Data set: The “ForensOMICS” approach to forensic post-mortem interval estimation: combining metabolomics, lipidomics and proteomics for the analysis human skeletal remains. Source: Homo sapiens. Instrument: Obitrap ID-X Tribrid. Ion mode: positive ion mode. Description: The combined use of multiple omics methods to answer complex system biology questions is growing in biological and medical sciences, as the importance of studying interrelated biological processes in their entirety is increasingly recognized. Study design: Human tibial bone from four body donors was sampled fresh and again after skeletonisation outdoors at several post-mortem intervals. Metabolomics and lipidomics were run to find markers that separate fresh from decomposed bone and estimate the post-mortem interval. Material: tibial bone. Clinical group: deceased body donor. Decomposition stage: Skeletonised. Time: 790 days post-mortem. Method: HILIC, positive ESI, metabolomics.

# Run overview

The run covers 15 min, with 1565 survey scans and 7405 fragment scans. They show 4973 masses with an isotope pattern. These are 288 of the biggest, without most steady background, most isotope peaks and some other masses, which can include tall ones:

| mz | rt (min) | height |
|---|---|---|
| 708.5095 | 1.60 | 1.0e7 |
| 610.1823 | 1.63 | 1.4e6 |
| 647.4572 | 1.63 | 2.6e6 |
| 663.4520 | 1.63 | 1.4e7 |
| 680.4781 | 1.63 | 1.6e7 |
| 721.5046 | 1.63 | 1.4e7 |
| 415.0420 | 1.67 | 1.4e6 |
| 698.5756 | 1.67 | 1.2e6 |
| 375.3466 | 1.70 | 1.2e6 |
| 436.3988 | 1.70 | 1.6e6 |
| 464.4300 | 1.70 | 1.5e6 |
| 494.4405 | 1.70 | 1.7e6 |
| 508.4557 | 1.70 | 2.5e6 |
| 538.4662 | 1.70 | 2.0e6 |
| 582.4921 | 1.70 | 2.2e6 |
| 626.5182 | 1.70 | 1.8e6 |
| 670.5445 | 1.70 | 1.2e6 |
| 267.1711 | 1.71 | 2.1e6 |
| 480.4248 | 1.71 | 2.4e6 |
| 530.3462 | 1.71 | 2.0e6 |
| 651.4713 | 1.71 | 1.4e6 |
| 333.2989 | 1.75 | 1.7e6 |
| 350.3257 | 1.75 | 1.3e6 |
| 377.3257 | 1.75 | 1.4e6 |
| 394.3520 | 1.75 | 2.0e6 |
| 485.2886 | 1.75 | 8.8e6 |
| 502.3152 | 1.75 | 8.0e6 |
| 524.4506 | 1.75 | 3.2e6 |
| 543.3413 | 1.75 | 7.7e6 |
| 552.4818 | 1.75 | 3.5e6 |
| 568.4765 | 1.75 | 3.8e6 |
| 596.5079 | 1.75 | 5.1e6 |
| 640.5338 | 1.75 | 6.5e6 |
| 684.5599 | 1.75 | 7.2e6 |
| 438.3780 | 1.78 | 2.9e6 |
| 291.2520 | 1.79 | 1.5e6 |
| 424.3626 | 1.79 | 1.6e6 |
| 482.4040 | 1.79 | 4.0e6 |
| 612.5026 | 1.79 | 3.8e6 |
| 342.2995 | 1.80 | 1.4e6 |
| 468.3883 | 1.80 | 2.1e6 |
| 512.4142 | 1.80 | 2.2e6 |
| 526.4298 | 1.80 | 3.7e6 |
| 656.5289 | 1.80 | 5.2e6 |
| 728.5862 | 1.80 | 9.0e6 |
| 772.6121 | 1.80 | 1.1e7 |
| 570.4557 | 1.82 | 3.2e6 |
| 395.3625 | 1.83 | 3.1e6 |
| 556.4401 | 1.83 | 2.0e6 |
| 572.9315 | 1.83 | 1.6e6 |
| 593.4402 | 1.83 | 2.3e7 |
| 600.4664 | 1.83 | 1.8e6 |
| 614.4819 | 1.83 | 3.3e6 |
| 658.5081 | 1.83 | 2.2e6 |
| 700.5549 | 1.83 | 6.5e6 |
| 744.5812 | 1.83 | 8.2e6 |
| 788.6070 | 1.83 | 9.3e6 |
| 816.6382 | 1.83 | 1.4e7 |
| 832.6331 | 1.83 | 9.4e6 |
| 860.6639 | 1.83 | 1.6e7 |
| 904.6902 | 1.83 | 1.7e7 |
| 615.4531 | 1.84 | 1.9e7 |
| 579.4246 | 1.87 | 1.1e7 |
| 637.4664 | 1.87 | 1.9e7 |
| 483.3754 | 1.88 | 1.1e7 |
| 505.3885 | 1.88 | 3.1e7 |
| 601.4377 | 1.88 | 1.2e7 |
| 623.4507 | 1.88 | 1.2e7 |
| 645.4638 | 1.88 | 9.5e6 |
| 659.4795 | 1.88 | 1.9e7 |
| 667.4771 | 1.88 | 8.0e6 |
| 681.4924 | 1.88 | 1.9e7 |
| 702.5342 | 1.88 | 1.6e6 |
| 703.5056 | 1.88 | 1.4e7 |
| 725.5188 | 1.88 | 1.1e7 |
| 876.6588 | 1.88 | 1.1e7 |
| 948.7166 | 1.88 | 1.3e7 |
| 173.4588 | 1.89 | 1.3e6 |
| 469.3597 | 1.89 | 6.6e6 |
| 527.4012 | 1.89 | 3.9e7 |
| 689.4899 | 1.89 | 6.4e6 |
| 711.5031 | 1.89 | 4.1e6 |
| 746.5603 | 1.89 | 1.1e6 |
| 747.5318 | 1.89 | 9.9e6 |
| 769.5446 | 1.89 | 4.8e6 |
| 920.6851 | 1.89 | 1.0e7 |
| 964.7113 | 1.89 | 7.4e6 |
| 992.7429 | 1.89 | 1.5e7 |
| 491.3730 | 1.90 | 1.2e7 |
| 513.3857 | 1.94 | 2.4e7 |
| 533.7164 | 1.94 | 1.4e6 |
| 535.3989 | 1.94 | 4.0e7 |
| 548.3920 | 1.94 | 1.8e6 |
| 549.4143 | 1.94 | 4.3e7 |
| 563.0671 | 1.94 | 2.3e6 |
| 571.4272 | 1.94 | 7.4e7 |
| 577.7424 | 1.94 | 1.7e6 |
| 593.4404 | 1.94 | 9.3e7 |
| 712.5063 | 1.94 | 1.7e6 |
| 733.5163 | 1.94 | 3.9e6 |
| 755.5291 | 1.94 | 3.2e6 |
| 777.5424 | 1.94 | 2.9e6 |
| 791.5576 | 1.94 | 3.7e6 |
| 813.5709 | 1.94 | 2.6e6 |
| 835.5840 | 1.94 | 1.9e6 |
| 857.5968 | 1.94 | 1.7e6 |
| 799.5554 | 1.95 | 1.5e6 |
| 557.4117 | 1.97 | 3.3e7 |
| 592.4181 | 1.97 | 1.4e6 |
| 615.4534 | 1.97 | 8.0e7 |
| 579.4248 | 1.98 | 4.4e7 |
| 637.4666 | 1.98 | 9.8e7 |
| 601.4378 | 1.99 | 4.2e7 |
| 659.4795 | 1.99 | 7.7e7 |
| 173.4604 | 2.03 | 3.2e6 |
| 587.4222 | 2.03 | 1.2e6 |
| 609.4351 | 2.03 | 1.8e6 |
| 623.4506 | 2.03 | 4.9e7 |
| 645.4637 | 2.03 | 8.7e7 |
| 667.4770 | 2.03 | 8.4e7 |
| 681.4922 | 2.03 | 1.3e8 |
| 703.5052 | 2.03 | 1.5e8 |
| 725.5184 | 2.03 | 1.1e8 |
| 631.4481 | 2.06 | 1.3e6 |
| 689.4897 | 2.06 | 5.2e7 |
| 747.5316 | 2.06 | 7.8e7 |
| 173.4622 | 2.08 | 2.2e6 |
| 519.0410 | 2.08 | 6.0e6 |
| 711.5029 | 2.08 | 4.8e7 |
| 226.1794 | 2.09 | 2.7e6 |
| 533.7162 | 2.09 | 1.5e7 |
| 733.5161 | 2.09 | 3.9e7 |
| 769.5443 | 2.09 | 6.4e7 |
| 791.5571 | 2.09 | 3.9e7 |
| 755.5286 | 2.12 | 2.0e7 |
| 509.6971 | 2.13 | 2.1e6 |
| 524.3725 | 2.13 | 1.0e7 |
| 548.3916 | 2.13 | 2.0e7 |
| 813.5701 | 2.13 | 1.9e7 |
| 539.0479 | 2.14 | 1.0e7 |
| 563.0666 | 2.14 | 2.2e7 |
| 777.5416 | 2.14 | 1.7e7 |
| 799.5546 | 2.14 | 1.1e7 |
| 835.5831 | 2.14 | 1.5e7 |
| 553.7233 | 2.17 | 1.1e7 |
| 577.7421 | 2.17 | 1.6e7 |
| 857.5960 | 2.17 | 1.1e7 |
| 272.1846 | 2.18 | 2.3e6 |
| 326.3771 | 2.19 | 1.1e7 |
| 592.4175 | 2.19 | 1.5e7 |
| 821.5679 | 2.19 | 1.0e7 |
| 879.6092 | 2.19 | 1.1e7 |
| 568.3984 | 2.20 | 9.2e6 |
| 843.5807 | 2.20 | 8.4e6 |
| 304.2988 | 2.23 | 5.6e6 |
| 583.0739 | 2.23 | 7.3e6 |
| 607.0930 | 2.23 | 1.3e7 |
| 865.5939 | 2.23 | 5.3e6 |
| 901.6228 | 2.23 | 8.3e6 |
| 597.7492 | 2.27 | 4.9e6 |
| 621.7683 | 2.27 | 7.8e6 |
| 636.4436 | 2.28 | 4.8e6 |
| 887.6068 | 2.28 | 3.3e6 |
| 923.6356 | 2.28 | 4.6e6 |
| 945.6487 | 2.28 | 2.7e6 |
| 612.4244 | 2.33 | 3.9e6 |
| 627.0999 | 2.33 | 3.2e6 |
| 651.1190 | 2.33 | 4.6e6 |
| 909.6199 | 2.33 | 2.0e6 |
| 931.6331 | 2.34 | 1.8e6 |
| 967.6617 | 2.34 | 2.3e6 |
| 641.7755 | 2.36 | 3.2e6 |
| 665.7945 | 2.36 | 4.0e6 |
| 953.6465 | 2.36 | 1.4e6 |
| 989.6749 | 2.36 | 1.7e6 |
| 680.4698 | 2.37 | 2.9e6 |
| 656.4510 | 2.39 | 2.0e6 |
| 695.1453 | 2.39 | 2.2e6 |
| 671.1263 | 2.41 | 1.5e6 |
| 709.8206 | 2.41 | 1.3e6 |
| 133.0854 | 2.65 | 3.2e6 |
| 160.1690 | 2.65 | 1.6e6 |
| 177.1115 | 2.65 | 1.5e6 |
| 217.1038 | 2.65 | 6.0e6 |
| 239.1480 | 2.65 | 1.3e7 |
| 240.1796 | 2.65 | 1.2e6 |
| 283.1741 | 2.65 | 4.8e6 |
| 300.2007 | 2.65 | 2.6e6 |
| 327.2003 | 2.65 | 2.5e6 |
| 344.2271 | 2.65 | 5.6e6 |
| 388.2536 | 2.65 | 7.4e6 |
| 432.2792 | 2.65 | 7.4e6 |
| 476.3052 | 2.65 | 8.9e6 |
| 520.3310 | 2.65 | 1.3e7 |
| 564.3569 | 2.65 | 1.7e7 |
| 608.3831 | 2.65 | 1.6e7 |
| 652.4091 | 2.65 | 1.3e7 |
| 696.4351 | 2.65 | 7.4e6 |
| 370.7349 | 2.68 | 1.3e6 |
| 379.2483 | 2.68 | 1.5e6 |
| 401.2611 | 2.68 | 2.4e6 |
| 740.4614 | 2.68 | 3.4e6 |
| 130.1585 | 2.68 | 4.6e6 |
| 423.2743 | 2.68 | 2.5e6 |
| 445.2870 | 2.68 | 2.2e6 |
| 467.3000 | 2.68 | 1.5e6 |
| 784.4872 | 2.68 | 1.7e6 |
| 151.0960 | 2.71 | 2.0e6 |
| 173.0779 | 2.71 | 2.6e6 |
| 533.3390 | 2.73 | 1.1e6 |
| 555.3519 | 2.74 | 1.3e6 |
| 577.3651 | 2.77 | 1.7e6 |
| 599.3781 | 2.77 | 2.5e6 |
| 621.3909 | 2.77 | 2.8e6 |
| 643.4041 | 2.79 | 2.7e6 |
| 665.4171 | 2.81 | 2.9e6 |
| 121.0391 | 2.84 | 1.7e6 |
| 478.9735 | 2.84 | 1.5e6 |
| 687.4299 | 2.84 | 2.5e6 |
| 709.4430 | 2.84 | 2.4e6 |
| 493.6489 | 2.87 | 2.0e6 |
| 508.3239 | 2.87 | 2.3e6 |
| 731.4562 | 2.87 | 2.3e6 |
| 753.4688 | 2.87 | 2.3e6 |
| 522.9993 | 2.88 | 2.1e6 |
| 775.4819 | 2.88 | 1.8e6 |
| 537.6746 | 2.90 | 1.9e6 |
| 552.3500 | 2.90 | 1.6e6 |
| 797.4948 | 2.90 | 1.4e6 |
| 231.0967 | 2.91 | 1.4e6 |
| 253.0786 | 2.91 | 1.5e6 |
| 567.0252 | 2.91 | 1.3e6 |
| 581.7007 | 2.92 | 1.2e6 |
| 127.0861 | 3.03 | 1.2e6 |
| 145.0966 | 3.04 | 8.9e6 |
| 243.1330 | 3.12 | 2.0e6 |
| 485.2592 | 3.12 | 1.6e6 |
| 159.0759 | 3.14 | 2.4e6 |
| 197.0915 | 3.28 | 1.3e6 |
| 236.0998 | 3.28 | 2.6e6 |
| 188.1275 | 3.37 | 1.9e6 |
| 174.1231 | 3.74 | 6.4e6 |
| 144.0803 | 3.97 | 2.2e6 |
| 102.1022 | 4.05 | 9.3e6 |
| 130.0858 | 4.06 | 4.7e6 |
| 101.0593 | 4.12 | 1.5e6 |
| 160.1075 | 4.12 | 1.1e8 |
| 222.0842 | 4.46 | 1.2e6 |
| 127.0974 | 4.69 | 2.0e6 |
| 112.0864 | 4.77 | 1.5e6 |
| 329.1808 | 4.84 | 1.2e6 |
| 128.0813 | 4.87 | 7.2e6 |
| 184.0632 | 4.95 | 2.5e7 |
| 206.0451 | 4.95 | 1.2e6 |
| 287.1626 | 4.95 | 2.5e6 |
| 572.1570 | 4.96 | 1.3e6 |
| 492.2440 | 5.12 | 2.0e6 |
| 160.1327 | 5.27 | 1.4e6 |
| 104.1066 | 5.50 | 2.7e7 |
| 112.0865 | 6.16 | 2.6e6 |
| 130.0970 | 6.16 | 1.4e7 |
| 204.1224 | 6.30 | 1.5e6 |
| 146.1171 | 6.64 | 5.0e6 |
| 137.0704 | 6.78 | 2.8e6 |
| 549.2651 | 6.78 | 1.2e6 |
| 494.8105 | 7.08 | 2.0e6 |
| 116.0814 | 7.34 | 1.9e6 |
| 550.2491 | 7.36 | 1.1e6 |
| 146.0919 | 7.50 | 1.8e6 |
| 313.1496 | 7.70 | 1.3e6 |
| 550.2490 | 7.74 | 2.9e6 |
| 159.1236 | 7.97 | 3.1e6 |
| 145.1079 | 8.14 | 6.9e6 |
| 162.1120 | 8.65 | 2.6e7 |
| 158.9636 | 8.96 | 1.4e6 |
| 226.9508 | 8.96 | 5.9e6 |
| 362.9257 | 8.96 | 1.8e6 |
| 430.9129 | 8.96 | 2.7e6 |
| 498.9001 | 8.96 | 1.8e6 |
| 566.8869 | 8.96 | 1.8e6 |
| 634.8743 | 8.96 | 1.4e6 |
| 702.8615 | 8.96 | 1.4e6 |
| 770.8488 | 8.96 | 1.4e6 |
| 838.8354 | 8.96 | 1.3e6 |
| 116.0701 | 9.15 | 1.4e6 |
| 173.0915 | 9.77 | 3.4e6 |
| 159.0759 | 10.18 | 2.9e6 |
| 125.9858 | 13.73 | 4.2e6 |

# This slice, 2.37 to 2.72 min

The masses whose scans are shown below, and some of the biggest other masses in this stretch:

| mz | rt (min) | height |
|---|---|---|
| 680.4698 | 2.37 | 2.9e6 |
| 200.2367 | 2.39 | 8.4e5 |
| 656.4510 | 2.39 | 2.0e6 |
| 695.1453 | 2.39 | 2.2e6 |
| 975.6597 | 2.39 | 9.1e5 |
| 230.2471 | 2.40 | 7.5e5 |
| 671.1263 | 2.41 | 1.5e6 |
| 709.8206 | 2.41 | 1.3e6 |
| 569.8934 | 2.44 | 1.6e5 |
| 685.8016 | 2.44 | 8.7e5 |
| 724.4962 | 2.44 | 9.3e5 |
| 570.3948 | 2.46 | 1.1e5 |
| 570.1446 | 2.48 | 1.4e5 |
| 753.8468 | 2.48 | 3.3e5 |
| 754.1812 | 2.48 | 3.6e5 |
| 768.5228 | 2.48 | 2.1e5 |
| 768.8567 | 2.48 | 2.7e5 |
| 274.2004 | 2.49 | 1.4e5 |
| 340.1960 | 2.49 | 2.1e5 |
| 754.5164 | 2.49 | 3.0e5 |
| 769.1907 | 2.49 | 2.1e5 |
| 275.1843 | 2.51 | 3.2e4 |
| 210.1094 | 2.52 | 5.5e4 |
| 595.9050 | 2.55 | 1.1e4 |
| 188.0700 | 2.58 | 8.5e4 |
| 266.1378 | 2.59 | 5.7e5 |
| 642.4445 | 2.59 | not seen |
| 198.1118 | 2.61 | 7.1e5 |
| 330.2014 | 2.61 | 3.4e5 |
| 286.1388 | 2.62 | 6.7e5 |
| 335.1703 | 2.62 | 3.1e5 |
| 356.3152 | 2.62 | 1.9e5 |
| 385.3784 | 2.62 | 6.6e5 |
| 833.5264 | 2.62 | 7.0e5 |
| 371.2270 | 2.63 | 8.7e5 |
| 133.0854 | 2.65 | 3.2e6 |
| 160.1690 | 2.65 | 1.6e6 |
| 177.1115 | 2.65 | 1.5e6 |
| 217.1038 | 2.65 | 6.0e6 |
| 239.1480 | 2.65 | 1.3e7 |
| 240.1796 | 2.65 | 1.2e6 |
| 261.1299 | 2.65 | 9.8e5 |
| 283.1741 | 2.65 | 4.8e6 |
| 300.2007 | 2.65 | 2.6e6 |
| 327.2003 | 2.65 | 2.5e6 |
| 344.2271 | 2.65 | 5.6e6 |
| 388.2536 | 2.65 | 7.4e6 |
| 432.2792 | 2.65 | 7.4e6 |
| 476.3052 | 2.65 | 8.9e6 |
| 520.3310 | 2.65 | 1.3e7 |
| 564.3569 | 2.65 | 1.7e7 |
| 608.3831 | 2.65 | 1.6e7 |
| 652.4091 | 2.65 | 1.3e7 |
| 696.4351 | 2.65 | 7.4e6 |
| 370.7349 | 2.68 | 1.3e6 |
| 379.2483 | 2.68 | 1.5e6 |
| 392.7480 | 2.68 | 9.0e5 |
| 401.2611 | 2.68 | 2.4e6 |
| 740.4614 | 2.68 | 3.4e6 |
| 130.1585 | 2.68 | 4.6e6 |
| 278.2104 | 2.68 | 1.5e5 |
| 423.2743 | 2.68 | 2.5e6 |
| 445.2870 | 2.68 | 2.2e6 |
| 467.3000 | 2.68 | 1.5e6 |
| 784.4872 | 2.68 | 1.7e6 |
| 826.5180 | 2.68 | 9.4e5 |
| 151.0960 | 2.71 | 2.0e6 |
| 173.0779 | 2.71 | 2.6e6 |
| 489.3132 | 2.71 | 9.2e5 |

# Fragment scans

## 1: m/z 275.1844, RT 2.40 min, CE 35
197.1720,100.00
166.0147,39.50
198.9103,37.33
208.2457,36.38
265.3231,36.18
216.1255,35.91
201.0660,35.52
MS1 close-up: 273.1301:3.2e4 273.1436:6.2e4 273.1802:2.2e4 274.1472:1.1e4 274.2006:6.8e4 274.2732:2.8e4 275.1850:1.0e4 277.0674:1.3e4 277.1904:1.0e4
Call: Composition C14H27O5+; not identified further. This scan alone may not settle the call. Much of the strong signal is not assigned to this ion.

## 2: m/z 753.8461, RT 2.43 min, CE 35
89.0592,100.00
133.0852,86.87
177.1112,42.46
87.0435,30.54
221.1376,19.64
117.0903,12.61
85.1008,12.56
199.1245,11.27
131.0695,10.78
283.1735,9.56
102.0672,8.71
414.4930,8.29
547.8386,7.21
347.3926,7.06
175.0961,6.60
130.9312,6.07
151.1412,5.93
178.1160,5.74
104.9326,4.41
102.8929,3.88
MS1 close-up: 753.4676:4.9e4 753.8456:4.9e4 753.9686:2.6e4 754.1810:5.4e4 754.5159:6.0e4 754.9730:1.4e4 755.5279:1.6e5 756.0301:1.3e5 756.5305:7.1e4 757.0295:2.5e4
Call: No formula scored well. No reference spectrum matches. The spectrum may be mixed.

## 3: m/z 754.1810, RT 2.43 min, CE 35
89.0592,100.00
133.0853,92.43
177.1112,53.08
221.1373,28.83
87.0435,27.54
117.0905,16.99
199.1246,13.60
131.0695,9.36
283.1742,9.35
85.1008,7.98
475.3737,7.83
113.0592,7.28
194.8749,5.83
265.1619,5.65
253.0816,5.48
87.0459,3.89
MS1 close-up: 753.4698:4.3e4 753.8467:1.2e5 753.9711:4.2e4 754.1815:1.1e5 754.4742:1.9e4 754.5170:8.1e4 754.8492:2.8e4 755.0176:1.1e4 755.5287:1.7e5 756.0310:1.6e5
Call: No formula scored well. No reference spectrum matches. The spectrum may be mixed.

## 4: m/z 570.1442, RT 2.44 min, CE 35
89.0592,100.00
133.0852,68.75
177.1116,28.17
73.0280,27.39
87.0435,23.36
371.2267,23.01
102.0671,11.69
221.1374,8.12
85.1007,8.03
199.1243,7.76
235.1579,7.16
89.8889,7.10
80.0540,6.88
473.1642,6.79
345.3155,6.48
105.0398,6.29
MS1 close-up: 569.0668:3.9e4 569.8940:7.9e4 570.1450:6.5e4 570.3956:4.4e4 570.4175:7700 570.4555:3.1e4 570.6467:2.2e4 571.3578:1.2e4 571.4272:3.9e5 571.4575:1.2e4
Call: No formula scored well. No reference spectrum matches. The spectrum may be mixed.

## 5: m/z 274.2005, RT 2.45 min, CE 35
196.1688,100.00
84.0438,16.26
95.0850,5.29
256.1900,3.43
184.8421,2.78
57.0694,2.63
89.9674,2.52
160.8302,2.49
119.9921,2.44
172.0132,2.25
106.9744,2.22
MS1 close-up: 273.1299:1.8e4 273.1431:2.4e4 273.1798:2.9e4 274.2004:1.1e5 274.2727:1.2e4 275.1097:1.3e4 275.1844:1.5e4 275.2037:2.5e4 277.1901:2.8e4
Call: Fragment formulas: 196.1688 C12H22NO+, 84.0438 C4H6NO+. C14H28NO4+; most likely C14H27NO4 as [M+H]+. No structure assigned. Estimated probability 0.76.

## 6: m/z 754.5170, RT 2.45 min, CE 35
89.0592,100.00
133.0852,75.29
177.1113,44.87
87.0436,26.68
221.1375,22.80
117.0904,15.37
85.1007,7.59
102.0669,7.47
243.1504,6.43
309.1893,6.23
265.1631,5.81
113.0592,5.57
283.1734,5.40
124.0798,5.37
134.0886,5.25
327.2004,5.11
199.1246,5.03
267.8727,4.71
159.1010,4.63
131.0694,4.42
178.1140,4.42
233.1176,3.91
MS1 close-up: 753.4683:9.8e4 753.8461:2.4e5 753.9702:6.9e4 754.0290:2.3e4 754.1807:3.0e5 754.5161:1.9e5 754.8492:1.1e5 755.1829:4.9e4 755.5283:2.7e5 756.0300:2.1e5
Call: No formula scored well. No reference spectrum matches. The spectrum may be mixed.

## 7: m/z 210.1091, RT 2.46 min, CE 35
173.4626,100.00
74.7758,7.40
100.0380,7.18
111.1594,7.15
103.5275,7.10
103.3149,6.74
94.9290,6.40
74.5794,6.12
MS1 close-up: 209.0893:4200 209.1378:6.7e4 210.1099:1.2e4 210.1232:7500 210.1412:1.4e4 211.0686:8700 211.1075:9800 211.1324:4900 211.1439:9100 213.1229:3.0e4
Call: Tentative composition C9H17NNaO3+. This scan alone may not settle the call. Much of the strong signal is not assigned to this ion. The spectrum may be mixed.

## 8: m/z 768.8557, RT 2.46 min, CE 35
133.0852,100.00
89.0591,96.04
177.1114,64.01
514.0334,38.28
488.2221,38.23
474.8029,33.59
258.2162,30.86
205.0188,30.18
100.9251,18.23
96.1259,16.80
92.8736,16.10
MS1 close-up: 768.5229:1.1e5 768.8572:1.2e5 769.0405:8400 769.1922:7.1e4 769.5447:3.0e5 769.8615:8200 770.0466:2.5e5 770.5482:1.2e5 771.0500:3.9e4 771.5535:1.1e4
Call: No formula scored well. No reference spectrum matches. The spectrum may be mixed.

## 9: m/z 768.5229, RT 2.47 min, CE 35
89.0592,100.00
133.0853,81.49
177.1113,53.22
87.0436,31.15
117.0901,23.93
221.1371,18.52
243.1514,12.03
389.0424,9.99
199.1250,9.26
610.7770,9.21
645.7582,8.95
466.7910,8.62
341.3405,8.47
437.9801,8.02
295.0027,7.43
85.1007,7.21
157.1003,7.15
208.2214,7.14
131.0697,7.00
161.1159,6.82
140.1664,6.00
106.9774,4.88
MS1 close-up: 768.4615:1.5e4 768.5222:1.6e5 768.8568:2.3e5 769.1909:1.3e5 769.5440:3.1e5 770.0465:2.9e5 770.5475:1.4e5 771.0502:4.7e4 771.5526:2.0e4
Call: No formula scored well. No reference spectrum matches. The spectrum may be mixed.

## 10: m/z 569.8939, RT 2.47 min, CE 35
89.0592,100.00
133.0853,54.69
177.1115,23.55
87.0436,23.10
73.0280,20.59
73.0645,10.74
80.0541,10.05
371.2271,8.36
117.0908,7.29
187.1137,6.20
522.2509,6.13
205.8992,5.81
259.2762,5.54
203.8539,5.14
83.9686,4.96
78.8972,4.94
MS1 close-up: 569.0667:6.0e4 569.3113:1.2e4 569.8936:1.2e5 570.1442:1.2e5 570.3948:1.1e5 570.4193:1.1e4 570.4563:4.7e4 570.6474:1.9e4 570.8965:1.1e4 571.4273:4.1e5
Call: No formula scored well. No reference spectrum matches. The spectrum may be mixed.

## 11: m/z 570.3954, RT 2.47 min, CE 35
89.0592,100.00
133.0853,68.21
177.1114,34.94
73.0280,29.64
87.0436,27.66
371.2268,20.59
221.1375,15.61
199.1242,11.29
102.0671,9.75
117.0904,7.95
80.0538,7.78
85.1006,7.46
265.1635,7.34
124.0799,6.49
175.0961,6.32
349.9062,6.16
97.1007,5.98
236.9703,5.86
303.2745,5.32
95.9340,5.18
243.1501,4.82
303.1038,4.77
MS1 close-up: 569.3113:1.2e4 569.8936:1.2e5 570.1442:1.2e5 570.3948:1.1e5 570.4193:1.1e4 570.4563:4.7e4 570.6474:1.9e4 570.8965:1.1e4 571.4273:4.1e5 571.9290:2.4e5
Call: No formula scored well. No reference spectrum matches. The spectrum may be mixed.

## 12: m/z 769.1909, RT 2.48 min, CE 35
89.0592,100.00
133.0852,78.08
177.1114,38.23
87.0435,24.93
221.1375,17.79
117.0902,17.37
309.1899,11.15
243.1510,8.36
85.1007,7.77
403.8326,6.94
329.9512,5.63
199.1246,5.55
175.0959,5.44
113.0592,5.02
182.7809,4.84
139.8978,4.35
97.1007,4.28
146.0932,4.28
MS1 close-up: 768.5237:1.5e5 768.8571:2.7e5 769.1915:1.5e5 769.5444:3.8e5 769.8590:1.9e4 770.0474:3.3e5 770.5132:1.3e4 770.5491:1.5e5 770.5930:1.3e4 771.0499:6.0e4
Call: No formula scored well. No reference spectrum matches. The spectrum may be mixed.

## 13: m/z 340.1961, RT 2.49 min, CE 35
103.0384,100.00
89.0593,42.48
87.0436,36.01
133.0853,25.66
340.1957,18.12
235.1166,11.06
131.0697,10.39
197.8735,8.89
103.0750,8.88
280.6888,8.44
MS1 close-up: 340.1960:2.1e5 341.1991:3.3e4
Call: Assigned product ions: 235.1166 C10H19O6+, 133.0853 C6H13O3+, 131.0697 C6H11O3+, 103.0384 C4H7O3+, 89.0593 C4H9O2+, 87.0436 C4H7O2+. Composition C14H30NO8+; not identified further. Estimated probability 0.99.
Candidates for C14H26O8 [M+NH4]+, with the chance of each: 1,4,7,10,13,16,19-heptaoxacyclohenicosan-2-one, O=C1COCCOCCOCCOCCOCCOCCO1 0.13 | C=COCCOCCOCCOCCOCCOCC(=O)O 0.05 | CC(C)(C)OC(=O)COCCOCCOCCOCC(=O)O 0.03 | other 0.79

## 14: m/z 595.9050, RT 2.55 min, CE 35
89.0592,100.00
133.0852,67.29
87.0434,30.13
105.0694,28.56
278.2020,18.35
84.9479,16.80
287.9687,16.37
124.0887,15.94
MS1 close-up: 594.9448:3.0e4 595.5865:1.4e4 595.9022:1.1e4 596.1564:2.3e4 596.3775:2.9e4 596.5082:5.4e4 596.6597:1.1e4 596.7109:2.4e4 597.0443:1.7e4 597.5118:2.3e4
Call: No formula scored well. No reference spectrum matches. The spectrum may be mixed.

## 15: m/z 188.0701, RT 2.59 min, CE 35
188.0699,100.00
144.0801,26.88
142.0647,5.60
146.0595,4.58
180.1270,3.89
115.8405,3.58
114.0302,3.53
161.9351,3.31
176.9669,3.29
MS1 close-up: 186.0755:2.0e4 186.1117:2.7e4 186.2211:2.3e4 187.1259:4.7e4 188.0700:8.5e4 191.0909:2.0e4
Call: Assigned product ions: 146.0595 C9H8NO+, 144.0801 C10H10N+, 142.0647 C10H8N+. Composition C11H10NO2+; not identified further. Estimated probability 0.99.

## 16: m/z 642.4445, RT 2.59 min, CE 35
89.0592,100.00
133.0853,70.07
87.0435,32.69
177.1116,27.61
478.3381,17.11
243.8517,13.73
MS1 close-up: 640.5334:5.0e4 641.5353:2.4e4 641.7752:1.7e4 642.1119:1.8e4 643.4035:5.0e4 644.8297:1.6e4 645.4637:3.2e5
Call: No formula scored well. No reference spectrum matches.

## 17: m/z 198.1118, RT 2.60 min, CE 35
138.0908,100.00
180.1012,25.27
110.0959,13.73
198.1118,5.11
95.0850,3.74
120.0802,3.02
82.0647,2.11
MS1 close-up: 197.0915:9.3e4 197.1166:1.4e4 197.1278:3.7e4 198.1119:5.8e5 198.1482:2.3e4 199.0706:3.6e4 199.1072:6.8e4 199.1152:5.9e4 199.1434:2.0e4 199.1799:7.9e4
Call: Assigned product ions: 180.1012 C10H14NO2+, 138.0908 C8H12NO+, 110.0959 C7H12N+. C10H16NO3+; most likely C10H15NO3 as [M+H]+. No structure assigned. Estimated probability 0.96.

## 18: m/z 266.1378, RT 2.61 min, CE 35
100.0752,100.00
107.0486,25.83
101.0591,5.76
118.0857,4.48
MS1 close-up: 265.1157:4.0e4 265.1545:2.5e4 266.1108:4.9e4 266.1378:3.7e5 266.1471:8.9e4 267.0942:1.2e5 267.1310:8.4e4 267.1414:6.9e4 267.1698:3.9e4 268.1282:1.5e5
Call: Composition C14H20NO4+; not identified further. Estimated probability 1.00.

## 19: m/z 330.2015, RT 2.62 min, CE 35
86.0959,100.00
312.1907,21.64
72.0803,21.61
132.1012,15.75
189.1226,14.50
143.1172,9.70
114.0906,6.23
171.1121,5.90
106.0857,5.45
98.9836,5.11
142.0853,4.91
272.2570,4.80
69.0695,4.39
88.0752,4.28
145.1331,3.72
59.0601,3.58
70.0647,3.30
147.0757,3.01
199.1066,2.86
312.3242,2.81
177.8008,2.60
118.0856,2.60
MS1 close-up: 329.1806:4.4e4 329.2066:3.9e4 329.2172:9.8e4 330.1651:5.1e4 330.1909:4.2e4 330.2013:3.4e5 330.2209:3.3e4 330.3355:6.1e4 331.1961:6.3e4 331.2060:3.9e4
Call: Fragments: 312.1907 C15H26N3O4+, 132.1012 C6H14NO2+, 86.0959 C5H12N+, 72.0803 C4H10N+. C15H28N3O5+; most likely C15H27N3O5 as [M+H]+. No structure assigned. Estimated probability 0.96.

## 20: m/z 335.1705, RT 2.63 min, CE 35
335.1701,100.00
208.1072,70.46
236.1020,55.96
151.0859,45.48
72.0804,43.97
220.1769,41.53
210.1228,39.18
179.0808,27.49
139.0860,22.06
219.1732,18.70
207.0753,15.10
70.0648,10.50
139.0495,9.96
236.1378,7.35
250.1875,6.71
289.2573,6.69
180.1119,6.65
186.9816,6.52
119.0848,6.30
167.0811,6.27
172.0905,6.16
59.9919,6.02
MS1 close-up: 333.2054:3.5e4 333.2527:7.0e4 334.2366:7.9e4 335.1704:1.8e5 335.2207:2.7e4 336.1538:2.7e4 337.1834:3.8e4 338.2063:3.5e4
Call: Fragments: 236.1020 C11H14N3O3+, 208.1072 C10H14N3O2+. C16H23N4O4+; most likely C16H22N4O4 as [M+H]+. No structure assigned. Estimated probability 0.92.

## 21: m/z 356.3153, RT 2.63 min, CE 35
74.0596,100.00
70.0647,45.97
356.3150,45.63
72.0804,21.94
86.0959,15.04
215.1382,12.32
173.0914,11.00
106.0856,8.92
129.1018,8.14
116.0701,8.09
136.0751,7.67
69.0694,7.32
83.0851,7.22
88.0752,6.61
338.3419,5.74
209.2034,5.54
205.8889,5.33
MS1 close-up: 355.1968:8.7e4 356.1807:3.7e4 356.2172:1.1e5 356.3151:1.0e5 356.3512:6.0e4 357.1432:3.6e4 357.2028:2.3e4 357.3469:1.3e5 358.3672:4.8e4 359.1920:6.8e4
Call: Composition C21H42NO3+; not identified further. This scan alone may not settle the call. Estimated probability 0.96. The spectrum may be mixed.

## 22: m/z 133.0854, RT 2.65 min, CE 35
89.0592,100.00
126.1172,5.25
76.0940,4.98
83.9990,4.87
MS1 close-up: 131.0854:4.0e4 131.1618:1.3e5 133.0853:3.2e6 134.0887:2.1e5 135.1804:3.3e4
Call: Composition C6H13O3+; not identified further. Possibly formed in the source. Estimated probability 1.00.

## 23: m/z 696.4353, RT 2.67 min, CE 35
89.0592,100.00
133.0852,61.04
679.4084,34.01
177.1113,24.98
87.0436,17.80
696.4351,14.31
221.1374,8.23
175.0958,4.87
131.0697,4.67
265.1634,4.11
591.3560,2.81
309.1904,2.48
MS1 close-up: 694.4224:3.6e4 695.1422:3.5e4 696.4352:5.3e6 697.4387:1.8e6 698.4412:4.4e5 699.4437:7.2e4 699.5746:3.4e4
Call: Losses from the precursor: NH3 to 679.4084. [M+NH4]+ of C30H62O16, probably HO-PEG15-OH, OCCOCCOCCOCCOCCOCCOCCOCCOCCOCCOCCOCCOCCOCCOCCO. Estimated probability 0.87. Class: Organooxygen compounds.
Candidates for C30H62O16 [M+NH4]+, with the chance of each: HO-PEG15-OH, OCCOCCOCCOCCOCCOCCOCCOCCOCCOCCOCCOCCOCCOCCOCCO 0.87 | other 0.13

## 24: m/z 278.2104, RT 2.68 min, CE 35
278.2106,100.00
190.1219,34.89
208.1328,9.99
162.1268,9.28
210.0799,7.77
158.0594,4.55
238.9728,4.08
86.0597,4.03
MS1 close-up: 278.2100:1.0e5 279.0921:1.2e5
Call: Assigned ions: 208.1328 C12H18NO2+, 190.1219 C12H16NO+, 162.1268 C11H16N+, 86.0597 C4H8NO+. Composition C17H28NO2+; not identified further. Estimated probability 0.99.

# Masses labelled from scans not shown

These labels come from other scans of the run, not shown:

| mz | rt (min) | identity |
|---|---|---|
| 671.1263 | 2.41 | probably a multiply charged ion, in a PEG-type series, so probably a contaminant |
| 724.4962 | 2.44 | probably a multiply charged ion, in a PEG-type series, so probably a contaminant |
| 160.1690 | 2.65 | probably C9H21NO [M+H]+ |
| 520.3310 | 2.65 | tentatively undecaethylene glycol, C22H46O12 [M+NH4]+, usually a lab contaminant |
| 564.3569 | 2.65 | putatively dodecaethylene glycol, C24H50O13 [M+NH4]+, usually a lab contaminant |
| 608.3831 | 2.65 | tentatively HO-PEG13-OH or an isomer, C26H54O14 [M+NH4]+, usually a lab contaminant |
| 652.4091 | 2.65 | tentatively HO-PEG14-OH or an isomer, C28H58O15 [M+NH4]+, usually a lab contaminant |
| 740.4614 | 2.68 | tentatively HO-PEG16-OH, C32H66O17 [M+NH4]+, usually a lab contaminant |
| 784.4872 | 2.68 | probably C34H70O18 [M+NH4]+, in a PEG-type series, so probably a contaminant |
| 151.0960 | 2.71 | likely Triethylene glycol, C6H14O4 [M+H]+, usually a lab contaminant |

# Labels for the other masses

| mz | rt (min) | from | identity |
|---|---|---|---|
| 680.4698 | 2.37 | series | likely an ethoxylated polymer, one of a series 44.026 Da apart in neutral mass |
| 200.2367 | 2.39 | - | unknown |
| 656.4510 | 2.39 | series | likely an ethoxylated polymer, one of a series 44.026 Da apart in neutral mass |
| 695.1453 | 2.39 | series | likely an ethoxylated polymer, one of a series 44.026 Da apart in neutral mass |
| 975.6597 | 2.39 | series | likely an ethoxylated polymer, one of a series 44.026 Da apart in neutral mass |
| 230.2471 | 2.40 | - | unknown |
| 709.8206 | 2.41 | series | likely an ethoxylated polymer, one of a series 44.026 Da apart in neutral mass |
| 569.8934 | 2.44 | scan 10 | unknown |
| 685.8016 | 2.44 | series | likely an ethoxylated polymer, one of a series 44.026 Da apart in neutral mass |
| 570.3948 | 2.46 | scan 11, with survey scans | probably an isotope peak of 569.8934 |
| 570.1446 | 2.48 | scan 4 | unknown |
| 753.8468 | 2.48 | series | likely an ethoxylated polymer, one of a series 44.026 Da apart in neutral mass |
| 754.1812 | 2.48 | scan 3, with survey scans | probably an isotope peak of 753.8468 |
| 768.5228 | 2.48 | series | likely an ethoxylated polymer, one of a series 44.026 Da apart in neutral mass |
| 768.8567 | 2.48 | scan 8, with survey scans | probably an isotope peak of 768.5228 |
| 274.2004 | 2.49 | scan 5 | probably C14H27NO4 [M+H]+ |
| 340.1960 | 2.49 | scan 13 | C14H30NO8+ |
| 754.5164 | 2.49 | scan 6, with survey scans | probably an isotope peak of 753.8468 |
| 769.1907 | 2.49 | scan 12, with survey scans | probably an isotope peak of 768.5228 |
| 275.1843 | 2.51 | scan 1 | probably C14H27O5+ (the spectrum may be mixed) |
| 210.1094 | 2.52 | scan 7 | tentatively C9H17NNaO3+ (the spectrum may be mixed) |
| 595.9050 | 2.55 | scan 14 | unknown |
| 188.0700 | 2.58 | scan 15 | C11H10NO2+ |
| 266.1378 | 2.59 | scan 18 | C14H20NO4+ |
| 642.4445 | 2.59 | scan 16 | unknown |
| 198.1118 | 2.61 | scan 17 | probably C10H15NO3 [M+H]+ |
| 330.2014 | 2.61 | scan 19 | probably C15H27N3O5 [M+H]+ |
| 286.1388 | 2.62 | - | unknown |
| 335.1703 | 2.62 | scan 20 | probably C16H22N4O4 [M+H]+ |
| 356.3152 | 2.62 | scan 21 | probably C21H42NO3+ (the spectrum may be mixed) |
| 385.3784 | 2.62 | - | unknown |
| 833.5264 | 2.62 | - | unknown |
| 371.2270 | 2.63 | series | likely an ethoxylated polymer, one of a series 44.026 Da apart in neutral mass |
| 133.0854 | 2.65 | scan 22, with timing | C6H13O3+, probably an in-source fragment of the molecule that gives 696.4351 (likely HO-PEG15-OH), usually a lab contaminant |
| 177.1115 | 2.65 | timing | probably an in-source fragment of the molecule that gives 696.4351 (likely HO-PEG15-OH), usually a lab contaminant |
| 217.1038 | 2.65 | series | likely an ethoxylated polymer, one of a series 44.026 Da apart in neutral mass |
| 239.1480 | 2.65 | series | likely an ethoxylated polymer, one of a series 44.026 Da apart in neutral mass |
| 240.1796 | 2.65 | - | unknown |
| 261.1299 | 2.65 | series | likely an ethoxylated polymer, one of a series 44.026 Da apart in neutral mass |
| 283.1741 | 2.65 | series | likely an ethoxylated polymer, one of a series 44.026 Da apart in neutral mass |
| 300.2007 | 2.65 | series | likely an ethoxylated polymer, one of a series 44.026 Da apart in neutral mass |
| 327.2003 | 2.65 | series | likely an ethoxylated polymer, one of a series 44.026 Da apart in neutral mass |
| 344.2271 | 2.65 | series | likely an ethoxylated polymer, one of a series 44.026 Da apart in neutral mass |
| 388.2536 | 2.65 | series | likely an ethoxylated polymer, one of a series 44.026 Da apart in neutral mass |
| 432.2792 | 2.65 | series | likely an ethoxylated polymer, one of a series 44.026 Da apart in neutral mass |
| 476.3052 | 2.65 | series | likely an ethoxylated polymer, one of a series 44.026 Da apart in neutral mass |
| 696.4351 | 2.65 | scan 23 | likely HO-PEG15-OH, C30H62O16 [M+NH4]+, usually a lab contaminant |
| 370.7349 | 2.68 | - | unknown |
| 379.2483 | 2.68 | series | likely an ethoxylated polymer, one of a series 44.026 Da apart in neutral mass |
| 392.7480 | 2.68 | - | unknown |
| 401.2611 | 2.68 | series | likely an ethoxylated polymer, one of a series 44.026 Da apart in neutral mass |
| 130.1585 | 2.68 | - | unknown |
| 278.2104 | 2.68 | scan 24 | C17H28NO2+ |
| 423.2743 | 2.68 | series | likely an ethoxylated polymer, one of a series 44.026 Da apart in neutral mass |
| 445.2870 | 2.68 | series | likely an ethoxylated polymer, one of a series 44.026 Da apart in neutral mass |
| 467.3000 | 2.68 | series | likely an ethoxylated polymer, one of a series 44.026 Da apart in neutral mass |
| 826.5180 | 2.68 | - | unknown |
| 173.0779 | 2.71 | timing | probably [M+Na]+ of the molecule that gives 151.0960 (likely Triethylene glycol), usually a lab contaminant |
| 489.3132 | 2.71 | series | likely an ethoxylated polymer, one of a series 44.026 Da apart in neutral mass |

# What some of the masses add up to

- At 2.65 min, 3 masses probably come from one molecule, likely HO-PEG15-OH (C30H62O16), usually a lab contaminant: 696.4351 [M+NH4]+, 133.0854 fragment and 177.1115 fragment.
- At 2.71 min, 2 masses probably come from one molecule, likely Triethylene glycol (C6H14O4), usually a lab contaminant: 151.0960 [M+H]+ and 173.0779 [M+Na]+.